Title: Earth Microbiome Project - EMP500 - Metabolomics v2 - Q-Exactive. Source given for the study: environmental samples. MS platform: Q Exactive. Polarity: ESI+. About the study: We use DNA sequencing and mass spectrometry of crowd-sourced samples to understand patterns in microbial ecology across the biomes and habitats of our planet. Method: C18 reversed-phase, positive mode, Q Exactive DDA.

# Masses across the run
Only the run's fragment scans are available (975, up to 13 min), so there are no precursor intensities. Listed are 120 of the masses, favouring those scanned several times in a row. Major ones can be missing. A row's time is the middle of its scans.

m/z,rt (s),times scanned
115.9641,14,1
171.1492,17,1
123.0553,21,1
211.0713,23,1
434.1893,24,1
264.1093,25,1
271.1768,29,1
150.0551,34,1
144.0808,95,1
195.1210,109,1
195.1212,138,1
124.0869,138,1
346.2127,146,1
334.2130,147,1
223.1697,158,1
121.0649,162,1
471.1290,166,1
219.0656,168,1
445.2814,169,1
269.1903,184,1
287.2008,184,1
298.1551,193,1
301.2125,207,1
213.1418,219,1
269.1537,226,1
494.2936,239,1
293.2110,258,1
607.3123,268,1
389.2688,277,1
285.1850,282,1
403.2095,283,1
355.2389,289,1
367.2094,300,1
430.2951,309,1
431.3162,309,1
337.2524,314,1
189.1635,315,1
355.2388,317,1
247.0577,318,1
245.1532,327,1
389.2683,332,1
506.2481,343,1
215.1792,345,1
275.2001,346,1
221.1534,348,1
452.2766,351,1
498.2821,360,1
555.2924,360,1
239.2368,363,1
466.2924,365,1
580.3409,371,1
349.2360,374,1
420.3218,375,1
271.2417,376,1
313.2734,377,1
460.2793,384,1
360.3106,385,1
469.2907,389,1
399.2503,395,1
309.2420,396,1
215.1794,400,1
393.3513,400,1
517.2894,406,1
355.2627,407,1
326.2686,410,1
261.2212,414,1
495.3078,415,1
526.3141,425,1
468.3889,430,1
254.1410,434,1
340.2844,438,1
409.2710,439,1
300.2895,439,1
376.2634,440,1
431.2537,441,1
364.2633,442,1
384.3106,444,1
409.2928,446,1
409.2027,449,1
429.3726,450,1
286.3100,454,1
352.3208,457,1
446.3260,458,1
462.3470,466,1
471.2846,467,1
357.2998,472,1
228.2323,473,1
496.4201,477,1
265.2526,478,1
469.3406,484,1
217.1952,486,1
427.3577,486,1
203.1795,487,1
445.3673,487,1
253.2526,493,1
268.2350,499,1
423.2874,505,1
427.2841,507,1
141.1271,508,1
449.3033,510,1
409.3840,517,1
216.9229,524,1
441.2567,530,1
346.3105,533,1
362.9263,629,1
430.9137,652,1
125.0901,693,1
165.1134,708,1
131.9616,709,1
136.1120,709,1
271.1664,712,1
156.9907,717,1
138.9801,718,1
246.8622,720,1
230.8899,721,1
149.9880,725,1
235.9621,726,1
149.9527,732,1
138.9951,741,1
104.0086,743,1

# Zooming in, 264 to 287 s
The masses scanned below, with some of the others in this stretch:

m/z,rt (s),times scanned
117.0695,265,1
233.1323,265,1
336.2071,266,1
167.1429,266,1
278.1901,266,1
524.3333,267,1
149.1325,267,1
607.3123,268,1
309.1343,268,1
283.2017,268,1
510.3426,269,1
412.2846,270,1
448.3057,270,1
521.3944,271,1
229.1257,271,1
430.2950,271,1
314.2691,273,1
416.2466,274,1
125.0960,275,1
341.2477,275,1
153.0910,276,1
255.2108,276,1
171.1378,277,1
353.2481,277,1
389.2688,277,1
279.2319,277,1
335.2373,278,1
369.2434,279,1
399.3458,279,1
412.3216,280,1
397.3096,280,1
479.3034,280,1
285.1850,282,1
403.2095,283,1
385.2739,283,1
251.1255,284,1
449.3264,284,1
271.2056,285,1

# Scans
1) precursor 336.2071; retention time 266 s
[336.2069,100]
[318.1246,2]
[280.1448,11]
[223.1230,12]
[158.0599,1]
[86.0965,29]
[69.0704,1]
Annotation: C21H26N3O+; most likely C21H25N3O as [M+H]+. No structure assigned. Estimated probability 0.96.
Assigned peaks: 69.0704 C5H9+; 86.0965 C5H12N+; 158.0599 C10H8NO+; 223.1230 C15H15N2+; 280.1448 C17H18N3O+ loss of C4H8; 336.2069 C21H26N3O+ precursor

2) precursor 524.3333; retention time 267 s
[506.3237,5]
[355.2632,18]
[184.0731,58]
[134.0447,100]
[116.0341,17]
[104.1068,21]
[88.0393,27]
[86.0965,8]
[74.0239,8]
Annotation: Best ion formula, uncertain: C25H51NO8P+. A better scan would help confirm this. Estimated probability 0.83.
Assigned peaks: 74.0239 C2H4NO2+; 86.0965 C5H12N+; 88.0393 C3H6NO2+; 104.1068 C5H14NO+; 116.0341 C4H6NO3+; 134.0447 C4H8NO4+; 184.0731 C5H15NO4P+; 355.2632 C24H35O2+; 506.3237 C25H49NO7P+ loss of H2O

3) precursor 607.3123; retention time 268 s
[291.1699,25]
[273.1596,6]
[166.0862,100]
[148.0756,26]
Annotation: Ion formula C33H43N4O7+; adduct and structure open. Estimated probability 0.97.
Assigned peaks: 148.0756 C9H10NO+; 166.0862 C9H12NO2+; 273.1596 C16H21N2O2+; 291.1699 C16H23N2O3+

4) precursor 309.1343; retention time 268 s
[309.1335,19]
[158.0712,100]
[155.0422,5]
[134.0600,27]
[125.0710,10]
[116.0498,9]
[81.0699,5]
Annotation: Best ion formula, uncertain: C17H17N4O2+. Estimated probability 0.50.
Assigned peaks: 81.0699 C6H9+; 116.0498 C8H6N+; 125.0710 C6H9N2O+; 134.0600 C8H8NO+; 158.0712 C9H8N3+; 309.1335 C17H17N4O2+ precursor

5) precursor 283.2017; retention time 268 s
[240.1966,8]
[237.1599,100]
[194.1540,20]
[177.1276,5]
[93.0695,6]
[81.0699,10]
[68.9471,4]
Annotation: Ion C15H27N2O3+; neutral C15H26N2O3, RDBE 4; structure open.
Assigned peaks: 81.0699 C6H9+; 93.0695 C7H9+; 177.1276 C12H17O+; 194.1540 C12H20NO+ loss of C3H7NO2; 237.1599 C13H21N2O2+ loss of C2H6O; 240.1966 C14H26NO2+ loss of HNCO

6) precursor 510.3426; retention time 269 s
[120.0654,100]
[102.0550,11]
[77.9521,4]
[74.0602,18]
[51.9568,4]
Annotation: [M+H]+ of C28H47NO7; a weak lead is Thr-CA, CC(O)C(NC(=O)CCC(C)C1CCC2C3C(O)CC4CC(O)CCC4(C)C3CC(O)C12C)C(=O)O or something close to it. Estimated probability 0.61. Class: Steroids and steroid derivatives.
Assigned peaks: 74.0602 C3H8NO+; 102.0550 C4H8NO2+; 120.0654 C4H10NO3+

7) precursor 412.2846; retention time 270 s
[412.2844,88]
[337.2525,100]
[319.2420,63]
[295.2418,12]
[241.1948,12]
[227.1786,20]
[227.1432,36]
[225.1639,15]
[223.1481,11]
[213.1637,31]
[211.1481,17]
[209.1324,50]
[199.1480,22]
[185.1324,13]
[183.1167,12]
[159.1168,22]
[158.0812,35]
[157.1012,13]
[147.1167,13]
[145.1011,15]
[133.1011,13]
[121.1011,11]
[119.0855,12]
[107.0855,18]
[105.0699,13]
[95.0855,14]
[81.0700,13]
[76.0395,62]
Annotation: Ion formula C26H38NO3+; adduct and structure open. Estimated probability 0.99. Class: Steroids and steroid derivatives.
Assigned peaks: 76.0395 C2H6NO2+; 81.0700 C6H9+; 95.0855 C7H11+; 105.0699 C8H9+; 107.0855 C8H11+; 119.0855 C9H11+; 121.1011 C9H13+; 133.1011 C10H13+; 145.1011 C11H13+; 147.1167 C11H15+; 157.1012 C12H13+; 158.0812 C7H12NO3+; 159.1168 C12H15+; 183.1167 C14H15+; 185.1324 C14H17+; 199.1480 C15H19+; 209.1324 C16H17+; 211.1481 C16H19+; 213.1637 C16H21+; 223.1481 C17H19+; 225.1639 C17H21+; 227.1432 C16H19O+; 227.1786 C17H23+; 241.1948 C18H25+; 295.2418 C22H31+; 319.2420 C24H31+ loss of C2H7NO3; 337.2525 C24H33O+ loss of C2H5NO2; 412.2844 C26H38NO3+ precursor

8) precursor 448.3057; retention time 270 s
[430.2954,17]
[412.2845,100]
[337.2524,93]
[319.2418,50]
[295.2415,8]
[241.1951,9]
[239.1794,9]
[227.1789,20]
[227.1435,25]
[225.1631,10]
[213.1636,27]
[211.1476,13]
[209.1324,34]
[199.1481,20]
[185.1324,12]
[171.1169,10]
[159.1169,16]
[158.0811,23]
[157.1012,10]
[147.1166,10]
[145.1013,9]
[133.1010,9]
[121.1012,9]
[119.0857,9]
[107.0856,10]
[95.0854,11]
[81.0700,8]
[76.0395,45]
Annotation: [M+H-H2O]+ of glycocholic acid (C26H43NO6); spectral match. CC(CCC(=O)NCC(=O)O)C1CCC2C3C(O)CC4CC(O)CCC4(C)C3CC(O)C12C. Belongs to Lipids and lipid-like molecules > Steroids and steroid derivatives.
Assigned peaks: 76.0395 C2H6NO2+; 81.0700 C6H9+; 95.0854 C7H11+; 107.0856 C8H11+; 119.0857 C9H11+; 121.1012 C9H13+; 133.1010 C10H13+; 145.1013 C11H13+; 147.1166 C11H15+; 157.1012 C12H13+; 158.0811 C7H12NO3+ (*C(C)CCC(=O)NCC(=O)O); 159.1169 C12H15+; 171.1169 C13H15+; 185.1324 C14H17+; 199.1481 C15H19+; 209.1324 C16H17+; 211.1476 C16H19+; 213.1636 C16H21+; 225.1631 C17H21+; 227.1435 C16H19O+; 227.1789 C17H23+; 239.1794 C18H23+; 241.1951 C18H25+; 295.2415 C22H31+; 319.2418 C24H31+; 337.2524 C24H33O+; 412.2845 C26H38NO3+ loss of 2 H2O; 430.2954 C26H40NO4+ loss of H2O

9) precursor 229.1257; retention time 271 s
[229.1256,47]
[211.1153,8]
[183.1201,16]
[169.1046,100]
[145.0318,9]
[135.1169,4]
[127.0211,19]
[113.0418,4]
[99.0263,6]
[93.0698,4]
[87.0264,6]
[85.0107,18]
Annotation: Ion formula C12H21O2S+; adduct and structure open. Estimated probability 1.00.
Assigned peaks: 85.0107 C4H5S+; 87.0264 C4H7S+; 93.0698 C7H9+; 99.0263 C5H7S+; 113.0418 C6H9S+; 127.0211 C6H7OS+; 135.1169 C10H15+ loss of C2H6O2S; 145.0318 C6H9O2S+ loss of C6H12; 169.1046 C10H17S+ loss of C2H4O2; 183.1201 C11H19S+ loss of CH2O2; 211.1153 C12H19OS+ loss of H2O; 229.1256 C12H21O2S+ precursor

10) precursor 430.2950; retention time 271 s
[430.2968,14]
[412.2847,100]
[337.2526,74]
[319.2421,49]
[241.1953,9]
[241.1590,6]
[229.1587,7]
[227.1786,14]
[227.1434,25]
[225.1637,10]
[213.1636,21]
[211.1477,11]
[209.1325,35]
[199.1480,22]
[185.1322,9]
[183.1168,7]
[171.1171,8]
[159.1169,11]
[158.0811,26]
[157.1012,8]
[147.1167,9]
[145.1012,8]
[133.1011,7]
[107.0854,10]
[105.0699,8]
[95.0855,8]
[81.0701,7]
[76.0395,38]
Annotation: Elutes with scan 8, and the two masses fit one molecule, C26H43NO6, as [M+H-H2O]+ there and [M+H-2H2O]+ here. That would make the ion C26H40NO4+.
Assigned peaks: 76.0395 C2H6NO2+; 81.0701 C6H9+; 95.0855 C7H11+; 105.0699 C8H9+; 107.0854 C8H11+; 133.1011 C10H13+; 145.1012 C11H13+; 147.1167 C11H15+; 157.1012 C12H13+; 158.0811 C7H12NO3+; 159.1169 C12H15+; 171.1171 C13H15+; 183.1168 C14H15+; 185.1322 C14H17+; 199.1480 C15H19+; 209.1325 C16H17+; 211.1477 C16H19+; 213.1636 C16H21+; 225.1637 C17H21+; 227.1434 C16H19O+; 227.1786 C17H23+; 229.1587 C16H21O+; 241.1590 C17H21O+; 241.1953 C18H25+; 319.2421 C24H31+; 337.2526 C24H33O+ loss of C2H7NO3; 412.2847 C26H38NO3+ loss of H2O; 430.2968 C26H40NO4+ precursor

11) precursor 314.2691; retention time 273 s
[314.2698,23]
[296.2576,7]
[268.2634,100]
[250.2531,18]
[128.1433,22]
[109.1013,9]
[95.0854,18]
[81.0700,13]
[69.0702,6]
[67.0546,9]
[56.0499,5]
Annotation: Ion formula C18H36NO3+; adduct and structure open. Estimated probability 0.98.
Assigned peaks: 56.0499 C3H6N+; 67.0546 C5H7+; 69.0702 C5H9+; 81.0700 C6H9+; 95.0854 C7H11+; 109.1013 C8H13+; 128.1433 C8H18N+; 250.2531 C17H32N+ loss of CH2O2 + H2O; 268.2634 C17H34NO+ loss of CH2O2; 296.2576 C18H34NO2+ loss of H2O; 314.2698 C18H36NO3+ precursor

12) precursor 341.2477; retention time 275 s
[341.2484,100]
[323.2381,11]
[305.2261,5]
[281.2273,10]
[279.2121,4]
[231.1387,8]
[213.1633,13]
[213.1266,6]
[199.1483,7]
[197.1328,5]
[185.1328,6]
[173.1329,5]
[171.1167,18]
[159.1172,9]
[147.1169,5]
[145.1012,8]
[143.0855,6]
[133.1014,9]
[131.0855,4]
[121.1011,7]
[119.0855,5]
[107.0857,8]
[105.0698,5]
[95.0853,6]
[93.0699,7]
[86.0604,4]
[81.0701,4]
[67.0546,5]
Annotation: C23H33O2+; most likely C23H36O4 as [M+H-2H2O]+. No structure assigned. Estimated probability 0.83. Class: Steroids and steroid derivatives.
Assigned peaks: 67.0546 C5H7+; 81.0701 C6H9+; 93.0699 C7H9+; 95.0853 C7H11+; 105.0698 C8H9+; 107.0857 C8H11+; 119.0855 C9H11+; 121.1011 C9H13+; 131.0855 C10H11+; 133.1014 C10H13+; 143.0855 C11H11+; 145.1012 C11H13+; 147.1169 C11H15+; 159.1172 C12H15+; 171.1167 C13H15+; 173.1329 C13H17+; 185.1328 C14H17+; 197.1328 C15H17+; 199.1483 C15H19+; 213.1266 C15H17O+; 213.1633 C16H21+; 231.1387 C15H19O2+; 281.2273 C21H29+ loss of C2H4O2; 305.2261 C23H29+ loss of 2 H2O; 341.2484 C23H33O2+ precursor
Possible structures for C23H36O4 [M+H-2H2O]+ (probability): 8% CC(CC(=O)O)C1CCC2C3C=CC4CC(O)CCC4(C)C3CC(O)C12C; 3% CC(CC(=O)O)C1C=CC2C3C(O)CC4CC(O)CCC4(C)C3CCC12C (in silico); 89% something else

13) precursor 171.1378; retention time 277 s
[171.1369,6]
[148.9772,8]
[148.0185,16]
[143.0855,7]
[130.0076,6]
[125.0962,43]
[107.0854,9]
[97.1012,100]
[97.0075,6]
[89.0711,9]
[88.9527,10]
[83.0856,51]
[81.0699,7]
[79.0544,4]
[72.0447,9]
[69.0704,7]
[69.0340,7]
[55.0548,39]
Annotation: Ion formula C10H19O2+; adduct and structure open. Estimated probability 1.00.
Assigned peaks: 55.0548 C4H7+; 69.0340 C4H5O+; 69.0704 C5H9+; 79.0544 C6H7+; 81.0699 C6H9+ loss of C4H10O2; 83.0856 C6H11+ loss of C4H8O2; 97.1012 C7H13+ loss of C3H6O2; 107.0854 C8H11+; 125.0962 C8H13O+ loss of C2H6O; 171.1369 C10H19O2+ precursor

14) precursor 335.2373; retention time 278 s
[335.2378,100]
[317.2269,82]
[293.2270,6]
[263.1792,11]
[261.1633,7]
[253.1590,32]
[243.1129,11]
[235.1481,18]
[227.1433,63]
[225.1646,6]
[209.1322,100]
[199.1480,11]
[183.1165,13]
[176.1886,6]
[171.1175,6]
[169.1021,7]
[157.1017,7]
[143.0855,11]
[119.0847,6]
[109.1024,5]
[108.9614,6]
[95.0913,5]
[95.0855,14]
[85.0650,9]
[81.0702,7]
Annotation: Best ion formula, uncertain: C24H31O+. Estimated probability 0.85.
Assigned peaks: 81.0702 C6H9+; 85.0650 C5H9O+; 95.0855 C7H11+; 119.0847 C9H11+; 143.0855 C11H11+; 157.1017 C12H13+; 169.1021 C13H13+; 171.1175 C13H15+; 183.1165 C14H15+; 199.1480 C15H19+; 209.1322 C16H17+; 225.1646 C17H21+; 227.1433 C16H19O+; 235.1481 C18H19+; 253.1590 C18H21O+ loss of C6H10; 261.1633 C20H21+ loss of C4H10O; 263.1792 C20H23+ loss of C4H8O; 293.2270 C22H29+ loss of C2H2O; 317.2269 C24H29+ loss of H2O; 335.2378 C24H31O+ precursor

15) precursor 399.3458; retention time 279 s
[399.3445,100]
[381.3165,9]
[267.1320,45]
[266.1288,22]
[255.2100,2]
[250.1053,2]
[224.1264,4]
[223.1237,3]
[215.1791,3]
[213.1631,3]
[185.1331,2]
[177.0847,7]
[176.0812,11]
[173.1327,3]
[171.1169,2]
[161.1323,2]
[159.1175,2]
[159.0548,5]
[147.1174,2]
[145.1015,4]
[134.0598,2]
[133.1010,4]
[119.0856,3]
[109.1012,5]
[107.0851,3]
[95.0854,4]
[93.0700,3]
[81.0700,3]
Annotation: Low-mass fragments fit 173.1327 C13H17+, 171.1169 C13H15+, 159.0548 C9H7N2O+, 145.1015 C11H13+, 133.1010 C10H13+, 119.0856 C9H11+, 109.1012 C8H13+, 107.0851 C8H11+, 95.0854 C7H11+, 93.0700 C7H9+, 81.0700 C6H9+. No formula scored well. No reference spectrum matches.

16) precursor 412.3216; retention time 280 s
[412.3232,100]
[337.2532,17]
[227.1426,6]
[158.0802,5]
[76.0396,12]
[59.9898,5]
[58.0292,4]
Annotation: Best ion formula, uncertain: C27H42NO2+. Estimated probability 0.62.
Assigned peaks: 58.0292 C2H4NO+; 76.0396 C2H6NO2+; 227.1426 C16H19O+; 337.2532 C24H33O+ loss of C3H9NO; 412.3232 C27H42NO2+ precursor

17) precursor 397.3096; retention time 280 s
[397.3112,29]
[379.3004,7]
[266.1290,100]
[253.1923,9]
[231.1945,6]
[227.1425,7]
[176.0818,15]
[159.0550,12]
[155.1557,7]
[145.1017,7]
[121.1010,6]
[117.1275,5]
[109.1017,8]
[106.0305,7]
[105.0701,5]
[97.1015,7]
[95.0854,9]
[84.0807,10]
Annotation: Ion formula C27H41O2+; adduct and structure open. A better scan would help confirm this.

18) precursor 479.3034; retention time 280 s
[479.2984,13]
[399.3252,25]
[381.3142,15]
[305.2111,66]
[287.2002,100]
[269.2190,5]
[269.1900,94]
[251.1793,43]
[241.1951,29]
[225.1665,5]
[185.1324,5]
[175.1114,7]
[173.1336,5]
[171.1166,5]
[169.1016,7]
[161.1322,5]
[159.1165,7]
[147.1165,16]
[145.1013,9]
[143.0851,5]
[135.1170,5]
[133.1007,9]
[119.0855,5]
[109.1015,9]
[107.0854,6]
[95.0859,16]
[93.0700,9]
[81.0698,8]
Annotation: Low-mass fragments fit 171.1166 C13H15+, 169.1016 C13H13+, 159.1165 C12H15+, 147.1165 C11H15+, 145.1013 C11H13+, 143.0851 C11H11+, 133.1007 C10H13+, 119.0855 C9H11+, 109.1015 C8H13+, 107.0854 C8H11+, 95.0859 C7H11+, 93.0700 C7H9+, 81.0698 C6H9+. Tentative formulas, best first: C27H44ClN2O3+ 0.08. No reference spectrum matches.

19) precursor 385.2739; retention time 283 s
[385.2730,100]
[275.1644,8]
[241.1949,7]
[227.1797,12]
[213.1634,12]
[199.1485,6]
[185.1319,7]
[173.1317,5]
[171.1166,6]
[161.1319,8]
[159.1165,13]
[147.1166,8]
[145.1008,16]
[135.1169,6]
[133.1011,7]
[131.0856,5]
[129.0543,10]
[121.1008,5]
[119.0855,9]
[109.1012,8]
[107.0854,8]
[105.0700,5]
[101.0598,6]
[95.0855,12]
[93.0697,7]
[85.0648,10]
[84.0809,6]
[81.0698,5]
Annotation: Low-mass fragments fit 171.1166 C13H15+, 159.1165 C12H15+, 147.1166 C11H15+, 145.1008 C11H13+, 135.1169 C10H15+, 133.1011 C10H13+, 131.0856 C10H11+, 129.0543 C6H9O3+, 121.1008 C9H13+, 119.0855 C9H11+, 109.1012 C8H13+, 107.0854 C8H11+, 105.0700 C8H9+, 101.0598 C5H9O2+, 95.0855 C7H11+, 93.0697 C7H9+, 85.0648 C5H9O+, 84.0809 C5H10N+, 81.0698 C6H9+. Possible markers: 84.0809 (lysine or pipecolate immonium). No formula scored well. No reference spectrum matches.

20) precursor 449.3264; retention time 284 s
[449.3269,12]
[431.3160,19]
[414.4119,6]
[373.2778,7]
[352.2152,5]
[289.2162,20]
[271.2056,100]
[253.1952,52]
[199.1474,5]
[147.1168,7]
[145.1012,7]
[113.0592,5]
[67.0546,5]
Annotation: Ion formula C27H45O5+; adduct and structure open. Estimated probability 1.00. Class: Steroids and steroid derivatives.
Assigned peaks: 67.0546 C5H7+; 113.0592 C6H9O2+; 145.1012 C11H13+; 147.1168 C11H15+; 199.1474 C15H19+; 271.2056 C19H27O+; 289.2162 C19H29O2+; 431.3160 C27H43O4+ loss of H2O; 449.3269 C27H45O5+ precursor

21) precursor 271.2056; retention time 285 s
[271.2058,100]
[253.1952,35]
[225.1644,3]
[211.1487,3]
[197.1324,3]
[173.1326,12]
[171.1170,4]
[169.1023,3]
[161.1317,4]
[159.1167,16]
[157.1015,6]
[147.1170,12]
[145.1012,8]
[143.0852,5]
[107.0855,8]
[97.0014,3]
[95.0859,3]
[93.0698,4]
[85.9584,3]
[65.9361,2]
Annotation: Ion formula C19H27O+; adduct and structure open. Estimated probability 1.00.
Assigned peaks: 93.0698 C7H9+; 95.0859 C7H11+; 107.0855 C8H11+; 143.0852 C11H11+; 145.1012 C11H13+; 147.1170 C11H15+; 157.1015 C12H13+; 159.1167 C12H15+; 161.1317 C12H17+; 171.1170 C13H15+; 173.1326 C13H17+ loss of C6H10O; 197.1324 C15H17+ loss of C4H10O; 211.1487 C16H19+ loss of C3H8O; 225.1644 C17H21+ loss of C2H6O; 253.1952 C19H25+ loss of H2O; 271.2058 C19H27O+ precursor

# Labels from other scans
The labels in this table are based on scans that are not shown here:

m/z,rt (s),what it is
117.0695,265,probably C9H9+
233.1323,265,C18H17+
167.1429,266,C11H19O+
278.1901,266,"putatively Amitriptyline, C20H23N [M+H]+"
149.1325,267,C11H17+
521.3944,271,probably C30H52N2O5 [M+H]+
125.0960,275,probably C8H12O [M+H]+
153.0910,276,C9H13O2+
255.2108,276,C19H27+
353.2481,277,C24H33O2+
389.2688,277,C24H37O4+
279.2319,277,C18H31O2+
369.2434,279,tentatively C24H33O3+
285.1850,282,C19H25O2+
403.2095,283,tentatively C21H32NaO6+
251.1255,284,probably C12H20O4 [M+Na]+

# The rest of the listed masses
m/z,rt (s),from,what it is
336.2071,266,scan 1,probably C21H25N3O [M+H]+
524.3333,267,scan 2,tentatively C25H51NO8P+
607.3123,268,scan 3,C33H43N4O7+
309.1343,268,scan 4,tentatively C17H17N4O2+
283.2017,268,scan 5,C15H27N2O3+
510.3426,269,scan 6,"tentatively Thr-CA or an isomer, C28H47NO7 [M+H]+"
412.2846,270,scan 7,C26H38NO3+
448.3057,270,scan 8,"putatively glycocholic acid, C26H43NO6 [M+H-H2O]+"
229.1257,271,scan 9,C12H21O2S+
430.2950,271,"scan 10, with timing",probably [M+H-2H2O]+ of the molecule that gives 448.3057 (putatively glycocholic acid)
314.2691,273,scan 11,C18H36NO3+
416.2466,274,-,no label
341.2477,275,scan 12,probably C23H36O4 [M+H-2H2O]+
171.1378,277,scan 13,C10H19O2+
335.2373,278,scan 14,tentatively C24H31O+
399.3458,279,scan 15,no label
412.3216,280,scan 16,tentatively C27H42NO2+
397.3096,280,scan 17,probably C27H41O2+
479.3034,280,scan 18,no label
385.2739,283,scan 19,no label
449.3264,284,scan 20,C27H45O5+
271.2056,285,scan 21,C19H27O+

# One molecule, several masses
- At 270 s, 2 masses probably come from one molecule, putatively glycocholic acid (C26H43NO6): 448.3057 [M+H-H2O]+ and 430.2950 [M+H-2H2O]+.